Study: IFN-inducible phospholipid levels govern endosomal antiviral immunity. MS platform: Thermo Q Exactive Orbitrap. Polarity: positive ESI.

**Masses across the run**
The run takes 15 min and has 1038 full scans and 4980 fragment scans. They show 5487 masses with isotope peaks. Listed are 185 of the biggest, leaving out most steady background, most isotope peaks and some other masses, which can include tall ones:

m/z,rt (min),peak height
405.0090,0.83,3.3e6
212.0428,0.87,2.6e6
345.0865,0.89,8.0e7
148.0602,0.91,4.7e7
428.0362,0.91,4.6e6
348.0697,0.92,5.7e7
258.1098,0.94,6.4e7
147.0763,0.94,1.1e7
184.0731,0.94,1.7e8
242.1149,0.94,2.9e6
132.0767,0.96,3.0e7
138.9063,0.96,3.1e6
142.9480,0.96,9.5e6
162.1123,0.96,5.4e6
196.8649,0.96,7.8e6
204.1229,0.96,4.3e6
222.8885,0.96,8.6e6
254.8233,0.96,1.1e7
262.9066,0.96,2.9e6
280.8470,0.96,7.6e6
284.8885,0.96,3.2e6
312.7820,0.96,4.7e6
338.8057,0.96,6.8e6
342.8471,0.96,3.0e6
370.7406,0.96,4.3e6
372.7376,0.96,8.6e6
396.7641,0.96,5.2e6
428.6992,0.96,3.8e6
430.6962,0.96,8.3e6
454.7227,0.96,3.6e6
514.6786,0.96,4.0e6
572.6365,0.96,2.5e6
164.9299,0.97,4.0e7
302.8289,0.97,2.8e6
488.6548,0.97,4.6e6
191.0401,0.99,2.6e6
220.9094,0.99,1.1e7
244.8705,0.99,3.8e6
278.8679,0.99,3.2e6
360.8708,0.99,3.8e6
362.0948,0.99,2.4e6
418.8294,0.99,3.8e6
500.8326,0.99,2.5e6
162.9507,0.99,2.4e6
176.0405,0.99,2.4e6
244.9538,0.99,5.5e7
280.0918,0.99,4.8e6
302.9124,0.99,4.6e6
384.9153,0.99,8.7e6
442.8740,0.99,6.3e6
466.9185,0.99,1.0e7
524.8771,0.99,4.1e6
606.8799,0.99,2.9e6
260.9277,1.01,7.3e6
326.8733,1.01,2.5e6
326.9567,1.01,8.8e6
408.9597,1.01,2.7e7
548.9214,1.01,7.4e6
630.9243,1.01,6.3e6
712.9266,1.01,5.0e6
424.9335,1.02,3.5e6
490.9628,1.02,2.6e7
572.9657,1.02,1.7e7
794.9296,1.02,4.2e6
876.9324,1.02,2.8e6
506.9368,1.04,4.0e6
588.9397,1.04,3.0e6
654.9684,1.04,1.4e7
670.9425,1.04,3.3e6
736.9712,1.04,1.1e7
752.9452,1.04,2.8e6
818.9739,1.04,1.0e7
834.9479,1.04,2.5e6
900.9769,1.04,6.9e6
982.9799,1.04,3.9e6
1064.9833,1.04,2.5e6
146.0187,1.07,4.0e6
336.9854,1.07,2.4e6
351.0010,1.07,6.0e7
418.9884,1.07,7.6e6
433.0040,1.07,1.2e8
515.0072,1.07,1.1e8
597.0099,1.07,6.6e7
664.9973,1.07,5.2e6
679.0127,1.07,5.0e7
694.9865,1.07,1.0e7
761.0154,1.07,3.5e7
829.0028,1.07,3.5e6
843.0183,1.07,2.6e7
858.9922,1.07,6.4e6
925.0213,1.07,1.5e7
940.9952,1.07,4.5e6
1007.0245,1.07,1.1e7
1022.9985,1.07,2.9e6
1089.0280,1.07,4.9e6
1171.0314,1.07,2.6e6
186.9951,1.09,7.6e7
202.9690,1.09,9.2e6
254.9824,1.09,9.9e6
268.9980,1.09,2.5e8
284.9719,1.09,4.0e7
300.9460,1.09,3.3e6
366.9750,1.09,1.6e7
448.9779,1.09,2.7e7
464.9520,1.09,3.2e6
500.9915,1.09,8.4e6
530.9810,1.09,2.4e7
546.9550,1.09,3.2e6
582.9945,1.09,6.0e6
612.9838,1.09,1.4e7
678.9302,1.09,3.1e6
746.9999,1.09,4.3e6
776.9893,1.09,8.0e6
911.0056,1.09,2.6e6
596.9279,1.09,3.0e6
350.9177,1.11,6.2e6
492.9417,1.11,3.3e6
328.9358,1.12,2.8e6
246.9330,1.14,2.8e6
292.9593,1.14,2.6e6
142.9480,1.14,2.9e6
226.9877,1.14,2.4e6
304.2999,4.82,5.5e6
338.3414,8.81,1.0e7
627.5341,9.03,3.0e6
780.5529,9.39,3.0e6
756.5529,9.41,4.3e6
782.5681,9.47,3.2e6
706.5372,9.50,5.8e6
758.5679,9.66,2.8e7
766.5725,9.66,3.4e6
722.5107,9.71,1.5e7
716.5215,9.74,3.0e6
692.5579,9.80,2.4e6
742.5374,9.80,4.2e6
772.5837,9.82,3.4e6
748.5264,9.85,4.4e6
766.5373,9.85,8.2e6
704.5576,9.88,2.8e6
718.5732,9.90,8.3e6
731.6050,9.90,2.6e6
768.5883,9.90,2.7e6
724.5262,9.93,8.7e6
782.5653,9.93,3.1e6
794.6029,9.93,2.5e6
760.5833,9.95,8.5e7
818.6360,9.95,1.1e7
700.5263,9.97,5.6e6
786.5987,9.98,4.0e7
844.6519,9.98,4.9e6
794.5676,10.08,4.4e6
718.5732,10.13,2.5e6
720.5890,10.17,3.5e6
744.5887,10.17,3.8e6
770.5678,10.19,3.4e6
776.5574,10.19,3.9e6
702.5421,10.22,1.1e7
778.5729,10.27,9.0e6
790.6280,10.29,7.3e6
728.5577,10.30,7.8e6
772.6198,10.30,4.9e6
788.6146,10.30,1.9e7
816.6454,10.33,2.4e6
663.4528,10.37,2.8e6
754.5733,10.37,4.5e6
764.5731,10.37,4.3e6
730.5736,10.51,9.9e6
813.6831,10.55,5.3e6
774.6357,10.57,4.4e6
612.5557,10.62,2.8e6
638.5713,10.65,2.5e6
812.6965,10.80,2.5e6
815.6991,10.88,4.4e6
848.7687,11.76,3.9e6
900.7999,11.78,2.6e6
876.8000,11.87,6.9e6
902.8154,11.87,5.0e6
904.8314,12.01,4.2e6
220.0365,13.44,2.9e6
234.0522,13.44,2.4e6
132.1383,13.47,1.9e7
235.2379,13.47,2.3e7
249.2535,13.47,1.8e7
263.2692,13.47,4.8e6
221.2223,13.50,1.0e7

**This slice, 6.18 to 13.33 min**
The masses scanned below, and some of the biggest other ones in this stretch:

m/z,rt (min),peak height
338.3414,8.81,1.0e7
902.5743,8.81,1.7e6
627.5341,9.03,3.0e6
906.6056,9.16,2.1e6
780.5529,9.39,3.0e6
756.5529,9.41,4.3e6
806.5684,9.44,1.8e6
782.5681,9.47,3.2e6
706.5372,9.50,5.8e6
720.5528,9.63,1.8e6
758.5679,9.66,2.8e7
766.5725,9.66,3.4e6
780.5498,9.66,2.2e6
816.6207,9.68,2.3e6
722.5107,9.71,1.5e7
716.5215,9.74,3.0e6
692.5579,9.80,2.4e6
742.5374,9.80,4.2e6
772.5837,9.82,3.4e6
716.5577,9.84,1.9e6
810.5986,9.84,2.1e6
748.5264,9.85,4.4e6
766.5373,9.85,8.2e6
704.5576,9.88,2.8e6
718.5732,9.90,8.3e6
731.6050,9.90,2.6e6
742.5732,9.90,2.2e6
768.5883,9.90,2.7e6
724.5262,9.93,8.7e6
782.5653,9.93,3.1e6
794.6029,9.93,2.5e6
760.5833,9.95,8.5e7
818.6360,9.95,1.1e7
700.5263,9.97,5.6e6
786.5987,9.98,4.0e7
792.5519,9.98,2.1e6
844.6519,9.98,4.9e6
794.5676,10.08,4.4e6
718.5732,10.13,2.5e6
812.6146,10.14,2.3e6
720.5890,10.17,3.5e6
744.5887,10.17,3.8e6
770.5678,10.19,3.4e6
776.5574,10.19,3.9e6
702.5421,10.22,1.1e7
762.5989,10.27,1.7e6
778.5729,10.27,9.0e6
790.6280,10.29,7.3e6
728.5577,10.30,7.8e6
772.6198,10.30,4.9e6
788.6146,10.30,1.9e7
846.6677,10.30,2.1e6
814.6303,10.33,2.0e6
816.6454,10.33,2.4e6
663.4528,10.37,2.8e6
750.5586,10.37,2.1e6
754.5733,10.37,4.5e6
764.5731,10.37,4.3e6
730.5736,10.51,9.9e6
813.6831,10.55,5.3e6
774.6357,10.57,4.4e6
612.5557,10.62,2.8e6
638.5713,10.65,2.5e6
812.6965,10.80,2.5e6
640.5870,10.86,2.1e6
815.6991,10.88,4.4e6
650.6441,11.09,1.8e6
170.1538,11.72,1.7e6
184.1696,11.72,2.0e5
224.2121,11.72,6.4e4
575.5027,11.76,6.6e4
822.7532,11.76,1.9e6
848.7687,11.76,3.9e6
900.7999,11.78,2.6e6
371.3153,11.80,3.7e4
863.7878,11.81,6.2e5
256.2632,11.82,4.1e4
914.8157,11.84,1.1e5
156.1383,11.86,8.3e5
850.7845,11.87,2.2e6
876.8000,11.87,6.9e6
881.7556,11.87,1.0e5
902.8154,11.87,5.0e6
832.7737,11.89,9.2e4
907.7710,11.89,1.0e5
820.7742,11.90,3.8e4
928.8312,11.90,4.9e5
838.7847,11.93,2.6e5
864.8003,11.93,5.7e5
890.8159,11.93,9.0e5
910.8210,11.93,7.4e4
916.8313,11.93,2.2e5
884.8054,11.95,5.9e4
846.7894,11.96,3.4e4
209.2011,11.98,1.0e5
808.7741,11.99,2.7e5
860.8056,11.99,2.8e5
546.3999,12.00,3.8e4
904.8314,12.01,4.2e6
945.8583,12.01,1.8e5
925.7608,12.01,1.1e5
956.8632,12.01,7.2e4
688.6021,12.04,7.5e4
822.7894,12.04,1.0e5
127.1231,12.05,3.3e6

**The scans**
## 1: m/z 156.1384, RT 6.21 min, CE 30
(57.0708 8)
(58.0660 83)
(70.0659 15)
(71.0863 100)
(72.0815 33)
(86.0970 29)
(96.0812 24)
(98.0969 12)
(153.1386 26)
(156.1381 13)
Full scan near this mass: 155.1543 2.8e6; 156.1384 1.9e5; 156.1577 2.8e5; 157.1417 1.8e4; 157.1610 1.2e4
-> Likely formula C9H17NO ([M+H]+, ion C9H18NO+). Confidence 0.92.
Peak formulas, by exact mass: 156.1381 C9H18NO+ (precursor); 98.0969 C6H12N+ (C3H6O lost); 96.0812 C6H10N+ (C3H8O lost); 86.0970 C5H12N+ (C4H6O lost); 72.0815 C4H10N+ (C5H8O lost); 71.0863 C5H11+ (C4H7NO lost); 70.0659 C4H8N+ (C5H10O lost); 58.0660 C3H8N+ (C6H10O lost); 57.0708 C4H9+ (C5H9NO lost)

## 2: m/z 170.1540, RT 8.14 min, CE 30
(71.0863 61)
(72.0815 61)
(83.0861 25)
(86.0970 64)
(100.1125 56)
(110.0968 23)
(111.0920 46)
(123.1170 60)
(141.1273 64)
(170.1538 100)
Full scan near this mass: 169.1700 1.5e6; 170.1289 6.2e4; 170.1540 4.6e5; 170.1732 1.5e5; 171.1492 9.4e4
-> Likely formula C10H19NO ([M+H]+, ion C10H20NO+). Confidence 0.84.
Peak formulas, by exact mass: 170.1538 C10H20NO+ (precursor); 141.1273 C9H17O+ (CH3N lost); 123.1170 C9H15+ (CH5NO lost); 110.0968 C7H12N+ (C3H8O lost); 100.1125 C6H14N+ (C4H6O lost); 86.0970 C5H12N+ (C5H8O lost); 83.0861 C6H11+ (C4H9NO lost); 72.0815 C4H10N+ (C6H10O lost); 71.0863 C5H11+ (C5H9NO lost)

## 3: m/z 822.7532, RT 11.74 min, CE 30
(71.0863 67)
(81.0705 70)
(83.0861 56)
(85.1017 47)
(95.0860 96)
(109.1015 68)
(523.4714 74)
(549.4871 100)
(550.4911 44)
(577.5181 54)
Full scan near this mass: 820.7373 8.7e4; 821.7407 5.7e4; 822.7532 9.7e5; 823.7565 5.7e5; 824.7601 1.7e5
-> [M+NH4]+ of TG 48:1, C51H96O6 (rule-based lipid annotation).
Peak formulas, by exact mass: 109.1015 C8H13+; 95.0860 C7H11+; 85.1017 C6H13+; 83.0861 C6H11+; 81.0705 C6H9+; 71.0863 C5H11+

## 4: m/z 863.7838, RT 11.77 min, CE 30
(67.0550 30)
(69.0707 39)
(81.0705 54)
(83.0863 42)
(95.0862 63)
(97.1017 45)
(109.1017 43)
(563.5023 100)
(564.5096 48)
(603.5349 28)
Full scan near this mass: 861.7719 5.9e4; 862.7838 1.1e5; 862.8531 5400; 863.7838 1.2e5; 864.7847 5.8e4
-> Small ions: 109.1017 C8H13+, 97.1017 C7H13+, 95.0862 C7H11+, 83.0863 C6H11+, 81.0705 C6H9+, 69.0707 C5H9+, 67.0550 C5H7+.

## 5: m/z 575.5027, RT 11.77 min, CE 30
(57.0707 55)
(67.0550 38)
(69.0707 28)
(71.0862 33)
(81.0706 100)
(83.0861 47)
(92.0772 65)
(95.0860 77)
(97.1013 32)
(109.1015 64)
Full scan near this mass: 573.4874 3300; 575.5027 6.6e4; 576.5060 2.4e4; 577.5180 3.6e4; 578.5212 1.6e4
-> Ion formula C37H67O4+; adduct and structure open. Confidence 1.00. Likely class: Glycerolipids.
Peak formulas, by exact mass: 109.1015 C8H13+; 97.1013 C7H13+; 95.0860 C7H11+; 83.0861 C6H11+; 81.0706 C6H9+; 71.0862 C5H11+; 69.0707 C5H9+; 67.0550 C5H7+; 57.0707 C4H9+

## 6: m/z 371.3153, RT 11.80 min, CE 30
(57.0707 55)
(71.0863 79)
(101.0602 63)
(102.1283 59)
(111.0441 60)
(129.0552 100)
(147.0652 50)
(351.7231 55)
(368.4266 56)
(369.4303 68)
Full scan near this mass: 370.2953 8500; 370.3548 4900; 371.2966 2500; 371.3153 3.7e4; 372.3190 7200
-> Ion formula C22H43O4+; adduct and structure open. Confidence 0.98.
Peak formulas, by exact mass: 147.0652 C6H11O4+; 129.0552 C6H9O3+; 111.0441 C6H7O2+; 101.0602 C5H9O2+; 71.0863 C5H11+; 57.0707 C4H9+

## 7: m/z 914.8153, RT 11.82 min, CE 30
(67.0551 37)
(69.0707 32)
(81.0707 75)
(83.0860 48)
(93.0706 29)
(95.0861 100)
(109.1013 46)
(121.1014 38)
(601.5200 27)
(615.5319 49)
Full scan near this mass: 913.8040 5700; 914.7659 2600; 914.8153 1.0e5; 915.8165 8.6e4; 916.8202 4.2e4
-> Likely formula C58H104O6 ([M+NH4]+, ion C58H108NO6+). Confidence 0.96.
Peak formulas, by exact mass: 601.5200 C39H69O4+; 121.1014 C9H13+; 109.1013 C8H13+; 95.0861 C7H11+; 93.0706 C7H9+; 83.0860 C6H11+; 81.0707 C6H9+; 69.0707 C5H9+; 67.0551 C5H7+

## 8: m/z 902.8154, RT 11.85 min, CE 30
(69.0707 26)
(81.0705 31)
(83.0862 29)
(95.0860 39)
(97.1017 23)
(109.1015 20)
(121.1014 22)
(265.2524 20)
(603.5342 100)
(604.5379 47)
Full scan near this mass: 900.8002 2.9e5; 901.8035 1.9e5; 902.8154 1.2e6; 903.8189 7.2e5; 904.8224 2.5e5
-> Level 3: TG 54:3 | C57H104O6 | [M+NH4]+.
Peak formulas, by exact mass: 121.1014 C9H13+; 109.1015 C8H13+; 97.1017 C7H13+; 95.0860 C7H11+; 83.0862 C6H11+; 81.0705 C6H9+; 69.0707 C5H9+

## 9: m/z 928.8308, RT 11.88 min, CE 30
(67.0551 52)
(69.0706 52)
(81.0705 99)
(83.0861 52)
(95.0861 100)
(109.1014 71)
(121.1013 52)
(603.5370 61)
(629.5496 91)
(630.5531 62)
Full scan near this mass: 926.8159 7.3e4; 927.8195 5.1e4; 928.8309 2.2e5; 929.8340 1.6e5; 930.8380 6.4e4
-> Level 3: TG 56:4 | C59H106O6 | [M+NH4]+. Only the total of carbons and double bonds is known.
Peak formulas, by exact mass: 603.5370 C39H71O4+; 121.1013 C9H13+; 109.1014 C8H13+; 95.0861 C7H11+; 83.0861 C6H11+; 81.0705 C6H9+; 69.0706 C5H9+; 67.0551 C5H7+

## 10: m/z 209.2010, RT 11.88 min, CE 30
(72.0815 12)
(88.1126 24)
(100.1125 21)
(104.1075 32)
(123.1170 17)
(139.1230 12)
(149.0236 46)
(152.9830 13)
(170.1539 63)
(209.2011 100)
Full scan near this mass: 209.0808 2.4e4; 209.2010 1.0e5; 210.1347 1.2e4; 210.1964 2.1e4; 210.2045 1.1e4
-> Tentative composition C13H25N2+. This spectrum alone may not be enough to confirm it.

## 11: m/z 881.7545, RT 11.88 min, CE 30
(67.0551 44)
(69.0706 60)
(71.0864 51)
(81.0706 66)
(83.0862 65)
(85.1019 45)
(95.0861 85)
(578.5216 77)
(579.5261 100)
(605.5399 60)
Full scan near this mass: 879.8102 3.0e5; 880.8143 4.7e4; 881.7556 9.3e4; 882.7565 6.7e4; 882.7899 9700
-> Ion formula C55H102NaO6+; adduct and structure open. Another ion of the same compound would help confirm this. Confidence 0.97.
Peak formulas, by exact mass: 95.0861 C7H11+; 85.1019 C6H13+; 83.0862 C6H11+; 81.0706 C6H9+; 71.0864 C5H11+; 69.0706 C5H9+; 67.0551 C5H7+

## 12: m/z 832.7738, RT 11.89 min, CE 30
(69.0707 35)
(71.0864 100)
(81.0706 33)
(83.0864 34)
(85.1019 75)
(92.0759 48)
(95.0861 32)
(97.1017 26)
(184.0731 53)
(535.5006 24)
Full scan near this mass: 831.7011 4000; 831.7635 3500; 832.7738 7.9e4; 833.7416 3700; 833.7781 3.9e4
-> Small ions: 97.1017 C7H13+, 95.0861 C7H11+, 85.1019 C6H13+, 81.0706 C6H9+.

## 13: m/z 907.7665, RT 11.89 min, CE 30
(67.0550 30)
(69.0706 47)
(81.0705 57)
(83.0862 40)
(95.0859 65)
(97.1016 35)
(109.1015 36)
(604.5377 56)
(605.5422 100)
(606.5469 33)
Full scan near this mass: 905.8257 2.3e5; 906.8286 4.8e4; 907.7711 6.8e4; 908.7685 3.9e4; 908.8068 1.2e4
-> Appears at about the same time as scan 8, and together they fit one molecule, C57H104O6, as [M+NH4]+ there and [M+Na]+ here. Going by this scan only: Small ions: 109.1015 C8H13+, 97.1016 C7H13+, 95.0859 C7H11+, 83.0862 C6H11+, 81.0705 C6H9+, 69.0706 C5H9+.

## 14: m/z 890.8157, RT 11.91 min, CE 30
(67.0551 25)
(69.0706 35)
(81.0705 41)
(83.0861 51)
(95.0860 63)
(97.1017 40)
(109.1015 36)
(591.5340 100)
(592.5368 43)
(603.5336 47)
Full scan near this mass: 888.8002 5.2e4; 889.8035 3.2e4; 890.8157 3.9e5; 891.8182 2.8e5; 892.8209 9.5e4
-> [M+NH4]+ of TG 53:2, C56H104O6 (rule-based lipid annotation).
Peak formulas, by exact mass: 109.1015 C8H13+; 97.1017 C7H13+; 95.0860 C7H11+; 83.0861 C6H11+; 81.0705 C6H9+; 69.0706 C5H9+; 67.0551 C5H7+

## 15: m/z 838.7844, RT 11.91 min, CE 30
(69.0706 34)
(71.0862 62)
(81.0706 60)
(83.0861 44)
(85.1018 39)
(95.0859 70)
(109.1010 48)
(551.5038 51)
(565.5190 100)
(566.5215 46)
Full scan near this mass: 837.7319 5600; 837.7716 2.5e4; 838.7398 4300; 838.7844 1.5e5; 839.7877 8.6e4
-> Lipid: TG 49:0 (C52H100O6, [M+NH4]+).
Peak formulas, by exact mass: 551.5038 C35H67O4+; 109.1010 C8H13+; 95.0859 C7H11+; 85.1018 C6H13+; 83.0861 C6H11+; 81.0706 C6H9+; 71.0862 C5H11+; 69.0706 C5H9+

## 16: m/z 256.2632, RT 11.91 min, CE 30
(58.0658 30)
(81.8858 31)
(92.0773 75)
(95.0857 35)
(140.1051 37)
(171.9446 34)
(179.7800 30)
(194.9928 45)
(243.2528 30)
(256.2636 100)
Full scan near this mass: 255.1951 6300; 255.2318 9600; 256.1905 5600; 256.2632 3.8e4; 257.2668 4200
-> Tentative composition C16H34NO+. This scan alone may not settle the call. Much of the strong signal is not assigned to this ion.

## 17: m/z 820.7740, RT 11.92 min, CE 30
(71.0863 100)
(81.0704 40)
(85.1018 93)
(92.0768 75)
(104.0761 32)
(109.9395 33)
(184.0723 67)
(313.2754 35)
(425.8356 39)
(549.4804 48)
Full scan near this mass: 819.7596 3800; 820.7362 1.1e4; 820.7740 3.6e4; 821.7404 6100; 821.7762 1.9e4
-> Small ions: 85.1018 C6H13+, 81.0704 C6H9+, 71.0863 C5H11+.

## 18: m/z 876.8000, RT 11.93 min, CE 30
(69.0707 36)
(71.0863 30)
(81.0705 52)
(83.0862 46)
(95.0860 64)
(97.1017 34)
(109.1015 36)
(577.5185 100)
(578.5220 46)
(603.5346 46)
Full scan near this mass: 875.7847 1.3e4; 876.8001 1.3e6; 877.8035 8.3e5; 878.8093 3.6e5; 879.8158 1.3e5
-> Lipid: TG 52:2 (C55H102O6, [M+NH4]+).
Peak formulas, by exact mass: 109.1015 C8H13+; 97.1017 C7H13+; 95.0860 C7H11+; 83.0862 C6H11+; 81.0705 C6H9+; 71.0863 C5H11+; 69.0707 C5H9+

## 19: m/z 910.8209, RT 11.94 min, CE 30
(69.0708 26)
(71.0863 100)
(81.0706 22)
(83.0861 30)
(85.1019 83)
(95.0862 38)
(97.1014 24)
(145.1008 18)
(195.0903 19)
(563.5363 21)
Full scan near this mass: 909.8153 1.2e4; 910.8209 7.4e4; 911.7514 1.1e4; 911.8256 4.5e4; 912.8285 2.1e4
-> Tentative composition C59H108NO5+. Another ion of the same compound would help confirm this. Confidence 0.80.
Peak formulas, by exact mass: 195.0903 C10H13NO3+•; 145.1008 C11H13+; 97.1014 C7H13+; 95.0862 C7H11+; 85.1019 C6H13+; 83.0861 C6H11+; 81.0706 C6H9+; 71.0863 C5H11+; 69.0708 C5H9+

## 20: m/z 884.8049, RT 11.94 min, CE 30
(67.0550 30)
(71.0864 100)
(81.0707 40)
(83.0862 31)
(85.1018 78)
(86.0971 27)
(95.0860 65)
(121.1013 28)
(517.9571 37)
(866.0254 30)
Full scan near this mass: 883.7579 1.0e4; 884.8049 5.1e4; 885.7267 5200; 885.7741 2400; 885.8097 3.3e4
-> Tentative composition C57H106NO5+. This scan alone may not settle the call. Confidence 0.73.
Peak formulas, by exact mass: 121.1013 C9H13+; 95.0860 C7H11+; 85.1018 C6H13+; 83.0862 C6H11+; 81.0707 C6H9+; 71.0864 C5H11+; 67.0550 C5H7+

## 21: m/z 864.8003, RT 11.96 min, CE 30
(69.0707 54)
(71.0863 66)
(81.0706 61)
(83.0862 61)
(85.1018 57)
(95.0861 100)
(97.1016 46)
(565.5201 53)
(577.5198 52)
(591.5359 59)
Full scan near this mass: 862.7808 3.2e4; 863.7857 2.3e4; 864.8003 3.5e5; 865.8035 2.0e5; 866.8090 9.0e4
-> Level 3: TG 51:1 | C54H102O6 | [M+NH4]+.
Peak formulas, by exact mass: 591.5359 C38H71O4+; 577.5198 C37H69O4+; 565.5201 C36H69O4+; 97.1016 C7H13+; 95.0861 C7H11+; 85.1018 C6H13+; 83.0862 C6H11+; 81.0706 C6H9+; 71.0863 C5H11+; 69.0707 C5H9+

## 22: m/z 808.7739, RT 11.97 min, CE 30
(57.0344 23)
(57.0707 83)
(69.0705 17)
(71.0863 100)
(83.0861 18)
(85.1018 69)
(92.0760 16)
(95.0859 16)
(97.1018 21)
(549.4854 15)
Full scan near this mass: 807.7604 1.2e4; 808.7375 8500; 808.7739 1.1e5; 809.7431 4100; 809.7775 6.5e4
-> Likely formula C51H98O5 ([M+NH4]+, ion C51H102NO5+). Confidence 0.96.
Peak formulas, by exact mass: 97.1018 C7H13+; 95.0859 C7H11+; 85.1018 C6H13+; 83.0861 C6H11+; 71.0863 C5H11+; 69.0705 C5H9+; 57.0707 C4H9+; 57.0344 C3H5O+

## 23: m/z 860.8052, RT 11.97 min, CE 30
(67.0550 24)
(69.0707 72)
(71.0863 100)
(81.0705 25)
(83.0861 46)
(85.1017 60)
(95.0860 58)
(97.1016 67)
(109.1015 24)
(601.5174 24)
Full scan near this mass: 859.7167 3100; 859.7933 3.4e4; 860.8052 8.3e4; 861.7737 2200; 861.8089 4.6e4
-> Likely formula C55H102O5 ([M+NH4]+, ion C55H106NO5+). Confidence 0.78.
Peak formulas, by exact mass: 109.1015 C8H13+; 97.1016 C7H13+; 95.0860 C7H11+; 85.1017 C6H13+; 83.0861 C6H11+; 81.0705 C6H9+; 71.0863 C5H11+; 69.0707 C5H9+; 67.0550 C5H7+

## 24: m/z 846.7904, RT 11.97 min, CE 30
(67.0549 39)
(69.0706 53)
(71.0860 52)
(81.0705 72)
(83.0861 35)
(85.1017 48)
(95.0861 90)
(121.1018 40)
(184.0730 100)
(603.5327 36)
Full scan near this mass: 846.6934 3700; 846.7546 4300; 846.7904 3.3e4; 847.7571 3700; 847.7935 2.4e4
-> Small ions: 121.1018 C9H13+, 95.0861 C7H11+, 85.1017 C6H13+, 83.0861 C6H11+, 81.0705 C6H9+, 71.0860 C5H11+, 69.0706 C5H9+, 67.0549 C5H7+.

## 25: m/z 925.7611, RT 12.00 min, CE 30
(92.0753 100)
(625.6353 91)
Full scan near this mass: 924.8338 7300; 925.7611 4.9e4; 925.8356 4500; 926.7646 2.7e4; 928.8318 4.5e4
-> Ion formula C57H106KO6+; adduct and structure open. Another ion of the same compound would help confirm this. Much of the strong signal is not assigned to this ion.

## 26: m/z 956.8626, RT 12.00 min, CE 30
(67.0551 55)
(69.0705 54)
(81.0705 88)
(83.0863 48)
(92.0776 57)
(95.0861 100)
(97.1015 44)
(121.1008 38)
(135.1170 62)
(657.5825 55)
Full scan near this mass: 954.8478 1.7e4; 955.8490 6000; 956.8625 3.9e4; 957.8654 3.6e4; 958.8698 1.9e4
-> Likely formula C61H110O6 ([M+NH4]+, ion C61H114NO6+). Confidence 1.00.
Peak formulas, by exact mass: 657.5825 C43H77O4+; 135.1170 C10H15+; 121.1008 C9H13+; 97.1015 C7H13+; 95.0861 C7H11+; 83.0863 C6H11+; 81.0705 C6H9+; 69.0705 C5H9+; 67.0551 C5H7+

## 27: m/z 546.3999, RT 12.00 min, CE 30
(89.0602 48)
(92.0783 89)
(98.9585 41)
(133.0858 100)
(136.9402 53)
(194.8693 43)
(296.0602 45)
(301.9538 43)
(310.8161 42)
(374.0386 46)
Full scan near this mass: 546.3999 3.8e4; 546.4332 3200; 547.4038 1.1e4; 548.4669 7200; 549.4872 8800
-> Tentative composition C29H56NO8+. Much of the strong signal is not assigned to this ion.

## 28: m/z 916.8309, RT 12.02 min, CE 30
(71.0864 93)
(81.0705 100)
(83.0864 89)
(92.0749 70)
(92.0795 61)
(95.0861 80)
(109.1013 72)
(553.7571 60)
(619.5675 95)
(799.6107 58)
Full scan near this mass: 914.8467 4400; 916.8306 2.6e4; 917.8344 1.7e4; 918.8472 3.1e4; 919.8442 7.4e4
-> Likely formula C58H106O6 ([M+NH4]+, ion C58H110NO6+). Confidence 1.00.
Peak formulas, by exact mass: 619.5675 C40H75O4+; 109.1013 C8H13+; 95.0861 C7H11+; 83.0864 C6H11+; 81.0705 C6H9+; 71.0864 C5H11+

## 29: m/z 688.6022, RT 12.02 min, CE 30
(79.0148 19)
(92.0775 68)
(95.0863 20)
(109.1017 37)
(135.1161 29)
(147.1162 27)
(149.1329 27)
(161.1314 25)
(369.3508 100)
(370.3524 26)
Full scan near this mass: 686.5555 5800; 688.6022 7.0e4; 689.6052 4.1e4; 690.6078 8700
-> Lipid: CE 20:5 (C47H74O2, [M+NH4]+).
Peak formulas, by exact mass: 149.1329 C11H17+; 109.1017 C8H13+; 95.0863 C7H11+

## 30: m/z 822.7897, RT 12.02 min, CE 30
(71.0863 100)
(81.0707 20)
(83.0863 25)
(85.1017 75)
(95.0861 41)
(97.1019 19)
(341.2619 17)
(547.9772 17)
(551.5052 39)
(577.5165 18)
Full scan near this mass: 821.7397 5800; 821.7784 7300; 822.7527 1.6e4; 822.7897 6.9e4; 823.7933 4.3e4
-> Tentative composition C52H104NO5+.
Peak formulas, by exact mass: 551.5052 C35H67O4+; 97.1019 C7H13+; 95.0861 C7H11+; 85.1017 C6H13+; 83.0863 C6H11+; 81.0707 C6H9+; 71.0863 C5H11+

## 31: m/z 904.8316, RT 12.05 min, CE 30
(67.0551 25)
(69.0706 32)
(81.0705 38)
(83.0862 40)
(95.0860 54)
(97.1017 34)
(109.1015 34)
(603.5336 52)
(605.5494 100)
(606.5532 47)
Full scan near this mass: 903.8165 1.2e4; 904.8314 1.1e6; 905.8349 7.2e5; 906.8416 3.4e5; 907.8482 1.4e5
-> triacylglycerol; TG 54:2; C57H106O6; [M+NH4]+.
Peak formulas, by exact mass: 109.1015 C8H13+; 97.1017 C7H13+; 95.0860 C7H11+; 83.0862 C6H11+; 81.0705 C6H9+; 69.0706 C5H9+; 67.0551 C5H7+

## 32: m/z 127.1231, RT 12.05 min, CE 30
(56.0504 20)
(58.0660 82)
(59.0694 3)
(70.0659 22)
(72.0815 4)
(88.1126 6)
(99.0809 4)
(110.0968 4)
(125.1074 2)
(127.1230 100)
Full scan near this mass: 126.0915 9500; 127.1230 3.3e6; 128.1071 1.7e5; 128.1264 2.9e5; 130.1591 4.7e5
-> Likely formula C7H14N2 ([M+H]+, ion C7H15N2+). Confidence 0.71.
Peak formulas, by exact mass: 127.1230 C7H15N2+ (precursor); 110.0968 C7H12N+ (NH3 lost); 88.1126 C5H14N+ (C2HN lost); 72.0815 C4H10N+ (C3H5N lost); 70.0659 C4H8N+ (C3H7N lost); 58.0660 C3H8N+ (C4H7N lost); 56.0504 C3H6N+ (C4H9N lost)

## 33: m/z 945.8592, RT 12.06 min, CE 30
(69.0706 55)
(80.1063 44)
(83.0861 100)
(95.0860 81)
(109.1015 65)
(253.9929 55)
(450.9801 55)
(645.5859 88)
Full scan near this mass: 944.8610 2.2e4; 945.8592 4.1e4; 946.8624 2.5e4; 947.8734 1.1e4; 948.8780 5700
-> Tentative composition C59H113N2O6+. Another ion of the same compound would help confirm this. Confidence 0.66.
Peak formulas, by exact mass: 645.5859 C42H77O4+; 109.1015 C8H13+; 95.0860 C7H11+; 83.0861 C6H11+; 69.0706 C5H9+

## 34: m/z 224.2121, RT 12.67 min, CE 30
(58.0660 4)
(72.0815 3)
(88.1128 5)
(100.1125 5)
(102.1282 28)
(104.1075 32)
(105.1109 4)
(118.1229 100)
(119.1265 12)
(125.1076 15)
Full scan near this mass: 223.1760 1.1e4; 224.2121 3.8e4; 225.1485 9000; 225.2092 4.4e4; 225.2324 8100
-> Ion formula C13H26N3+; adduct and structure open. Another ion of the same compound would help confirm this. Much of the strong signal is not assigned to this ion.

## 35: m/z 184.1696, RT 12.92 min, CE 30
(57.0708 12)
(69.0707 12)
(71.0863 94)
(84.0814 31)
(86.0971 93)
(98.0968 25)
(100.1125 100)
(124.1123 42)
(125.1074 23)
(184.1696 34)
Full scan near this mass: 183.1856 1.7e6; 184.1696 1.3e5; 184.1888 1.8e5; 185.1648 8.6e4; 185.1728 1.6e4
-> Likely formula C11H21NO ([M+H]+, ion C11H22NO+). Confidence 0.84. The spectrum may be mixed.
Peak formulas, by exact mass: 184.1696 C11H22NO+ (precursor); 124.1123 C8H14N+ (C3H8O lost); 100.1125 C6H14N+ (C5H8O lost); 98.0968 C6H12N+ (C5H10O lost); 86.0971 C5H12N+ (C6H10O lost); 84.0814 C5H10N+; 71.0863 C5H11+; 69.0707 C5H9+; 57.0708 C4H9+

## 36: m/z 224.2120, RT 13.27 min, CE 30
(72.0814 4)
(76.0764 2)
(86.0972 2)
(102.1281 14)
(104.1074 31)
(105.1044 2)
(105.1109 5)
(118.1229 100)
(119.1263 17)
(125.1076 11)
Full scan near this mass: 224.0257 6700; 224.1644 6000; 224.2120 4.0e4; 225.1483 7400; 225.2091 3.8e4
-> Ion formula C13H26N3+; adduct and structure open. Another ion of the same compound would help confirm this. Much of the strong signal is not assigned to this ion.

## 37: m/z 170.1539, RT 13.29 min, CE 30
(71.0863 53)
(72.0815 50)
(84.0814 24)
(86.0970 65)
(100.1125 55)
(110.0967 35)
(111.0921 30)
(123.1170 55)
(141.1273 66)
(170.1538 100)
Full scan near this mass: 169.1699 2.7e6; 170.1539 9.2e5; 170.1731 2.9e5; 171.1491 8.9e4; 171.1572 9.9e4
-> Likely formula C10H19NO ([M+H]+, ion C10H20NO+). Confidence 0.84.
Peak formulas, by exact mass: 170.1538 C10H20NO+ (precursor); 141.1273 C9H17O+ (CH3N lost); 123.1170 C9H15+ (CH5NO lost); 110.0967 C7H12N+ (C3H8O lost); 100.1125 C6H14N+ (C4H6O lost); 86.0970 C5H12N+ (C5H8O lost); 84.0814 C5H10N+ (C5H10O lost); 72.0815 C4H10N+ (C6H10O lost); 71.0863 C5H11+ (C5H9NO lost)

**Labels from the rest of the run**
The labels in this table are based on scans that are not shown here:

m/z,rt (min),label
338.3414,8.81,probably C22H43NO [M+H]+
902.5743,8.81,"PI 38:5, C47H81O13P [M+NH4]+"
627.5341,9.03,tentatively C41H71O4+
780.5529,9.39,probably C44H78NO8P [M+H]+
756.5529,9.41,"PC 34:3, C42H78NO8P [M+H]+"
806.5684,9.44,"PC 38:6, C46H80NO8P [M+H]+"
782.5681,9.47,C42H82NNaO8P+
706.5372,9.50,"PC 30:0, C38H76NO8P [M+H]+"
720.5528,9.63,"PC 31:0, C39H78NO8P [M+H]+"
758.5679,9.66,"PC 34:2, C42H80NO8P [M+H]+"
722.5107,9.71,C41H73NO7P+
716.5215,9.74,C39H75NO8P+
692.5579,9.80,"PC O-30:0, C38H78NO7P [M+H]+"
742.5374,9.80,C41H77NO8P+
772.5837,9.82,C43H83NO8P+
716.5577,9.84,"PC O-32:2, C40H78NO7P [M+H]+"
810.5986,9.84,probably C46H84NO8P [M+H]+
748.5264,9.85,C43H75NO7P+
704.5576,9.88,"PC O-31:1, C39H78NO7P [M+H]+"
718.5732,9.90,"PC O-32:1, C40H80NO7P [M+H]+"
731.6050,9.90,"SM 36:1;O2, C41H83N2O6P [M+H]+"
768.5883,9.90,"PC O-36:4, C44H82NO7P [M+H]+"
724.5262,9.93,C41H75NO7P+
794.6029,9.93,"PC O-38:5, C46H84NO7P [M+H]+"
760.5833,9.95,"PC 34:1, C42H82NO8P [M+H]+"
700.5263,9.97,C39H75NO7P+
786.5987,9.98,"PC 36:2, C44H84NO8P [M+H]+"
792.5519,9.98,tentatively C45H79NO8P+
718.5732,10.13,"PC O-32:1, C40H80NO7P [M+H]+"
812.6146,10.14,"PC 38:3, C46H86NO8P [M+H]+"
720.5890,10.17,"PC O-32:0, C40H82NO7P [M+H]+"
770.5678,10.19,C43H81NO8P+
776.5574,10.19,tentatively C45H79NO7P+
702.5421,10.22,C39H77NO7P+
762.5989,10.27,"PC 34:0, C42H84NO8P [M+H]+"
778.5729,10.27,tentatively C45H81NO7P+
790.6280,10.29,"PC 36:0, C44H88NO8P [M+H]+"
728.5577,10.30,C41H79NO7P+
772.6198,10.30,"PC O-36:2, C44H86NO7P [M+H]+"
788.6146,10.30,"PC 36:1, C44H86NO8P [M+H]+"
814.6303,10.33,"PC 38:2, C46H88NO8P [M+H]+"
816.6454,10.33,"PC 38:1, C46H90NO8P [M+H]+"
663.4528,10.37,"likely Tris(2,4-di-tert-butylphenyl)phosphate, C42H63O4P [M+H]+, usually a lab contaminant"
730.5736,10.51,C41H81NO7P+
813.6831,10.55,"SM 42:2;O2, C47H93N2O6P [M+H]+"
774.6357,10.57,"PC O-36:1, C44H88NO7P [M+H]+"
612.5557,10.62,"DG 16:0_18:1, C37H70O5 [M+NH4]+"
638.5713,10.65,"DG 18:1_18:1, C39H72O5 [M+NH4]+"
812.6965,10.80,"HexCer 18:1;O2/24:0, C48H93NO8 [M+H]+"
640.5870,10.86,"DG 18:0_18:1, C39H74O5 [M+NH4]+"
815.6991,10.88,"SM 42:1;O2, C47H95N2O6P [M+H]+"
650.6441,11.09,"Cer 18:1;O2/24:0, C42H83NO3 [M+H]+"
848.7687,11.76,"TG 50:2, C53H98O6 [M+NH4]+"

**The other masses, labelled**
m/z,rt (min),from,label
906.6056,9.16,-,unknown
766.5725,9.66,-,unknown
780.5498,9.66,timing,probably [M+Na]+ of the molecule that gives 758.5679 (PC 34:2)
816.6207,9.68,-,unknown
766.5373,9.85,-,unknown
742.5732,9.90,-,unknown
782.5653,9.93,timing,probably [M+Na]+ of the molecule that gives 760.5833 (PC 34:1)
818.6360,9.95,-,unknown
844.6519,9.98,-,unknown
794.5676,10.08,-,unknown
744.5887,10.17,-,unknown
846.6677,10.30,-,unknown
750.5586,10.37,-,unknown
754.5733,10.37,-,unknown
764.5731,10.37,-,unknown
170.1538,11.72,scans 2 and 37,probably C10H19NO [M+H]+
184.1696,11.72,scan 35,probably C11H21NO [M+H]+ (the spectrum may be mixed)
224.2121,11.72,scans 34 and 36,probably C13H26N3+ (the spectrum may be mixed)
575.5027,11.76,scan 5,C37H67O4+
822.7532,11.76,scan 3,"TG 48:1, C51H96O6 [M+NH4]+"
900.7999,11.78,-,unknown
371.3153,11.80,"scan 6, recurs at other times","C22H43O4+ (perhaps background, or a peak's tail)"
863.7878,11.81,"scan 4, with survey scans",probably an isotope peak of 862.7846
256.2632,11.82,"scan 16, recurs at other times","tentatively C16H34NO+ (the spectrum may be mixed) (perhaps background, or a peak's tail)"
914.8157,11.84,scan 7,probably C58H104O6 [M+NH4]+
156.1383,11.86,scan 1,probably C9H17NO [M+H]+
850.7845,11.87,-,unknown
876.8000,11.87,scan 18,"TG 52:2, C55H102O6 [M+NH4]+"
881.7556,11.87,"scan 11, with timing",probably [M+Na]+ of the molecule that gives 876.8000 (TG 52:2)
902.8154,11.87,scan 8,"TG 54:3, C57H104O6 [M+NH4]+"
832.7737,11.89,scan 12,unknown
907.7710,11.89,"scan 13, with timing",probably [M+Na]+ of the molecule that gives 902.8154 (TG 54:3)
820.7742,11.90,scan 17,unknown
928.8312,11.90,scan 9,"TG 56:4, C59H106O6 [M+NH4]+"
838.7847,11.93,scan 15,"TG 49:0, C52H100O6 [M+NH4]+"
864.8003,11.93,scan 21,"TG 51:1, C54H102O6 [M+NH4]+"
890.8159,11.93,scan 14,"TG 53:2, C56H104O6 [M+NH4]+"
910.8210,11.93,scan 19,tentatively C59H108NO5+
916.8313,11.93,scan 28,probably C58H106O6 [M+NH4]+
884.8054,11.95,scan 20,tentatively C57H106NO5+
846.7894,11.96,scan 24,unknown
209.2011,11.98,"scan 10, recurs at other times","tentatively C13H25N2+ (perhaps background, or a peak's tail)"
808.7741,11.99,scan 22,probably C51H98O5 [M+NH4]+
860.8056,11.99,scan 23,probably C55H102O5 [M+NH4]+
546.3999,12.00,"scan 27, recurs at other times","tentatively C29H56NO8+ (the spectrum may be mixed) (perhaps background, or a peak's tail)"
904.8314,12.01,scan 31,"TG 54:2, C57H106O6 [M+NH4]+"
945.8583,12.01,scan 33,tentatively C59H113N2O6+
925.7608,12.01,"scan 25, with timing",probably [M+K]+ of the molecule that gives 904.8314 (TG 54:2)
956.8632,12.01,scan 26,probably C61H110O6 [M+NH4]+
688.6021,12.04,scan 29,"CE 20:5, C47H74O2 [M+NH4]+"
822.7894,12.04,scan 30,tentatively C52H104NO5+
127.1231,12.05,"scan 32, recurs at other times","probably C7H14N2 [M+H]+ (perhaps background, or a peak's tail)"

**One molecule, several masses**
- At 9.66 min, 2 masses probably come from one molecule, PC 34:2 (C42H80NO8P): 758.5679 [M+H]+ and 780.5498 [M+Na]+.
- At 9.95 min, 2 masses probably come from one molecule, PC 34:1 (C42H82NO8P): 760.5833 [M+H]+ and 782.5653 [M+Na]+.
- At 11.87 min, 2 masses probably come from one molecule, TG 52:2 (C55H102O6): 876.8000 [M+NH4]+ and 881.7556 [M+Na]+.
- At 11.87 min, 2 masses probably come from one molecule, TG 54:3 (C57H104O6): 902.8154 [M+NH4]+ and 907.7710 [M+Na]+.
- At 12.01 min, 2 masses probably come from one molecule, TG 54:2 (C57H106O6): 904.8314 [M+NH4]+ and 925.7608 [M+K]+.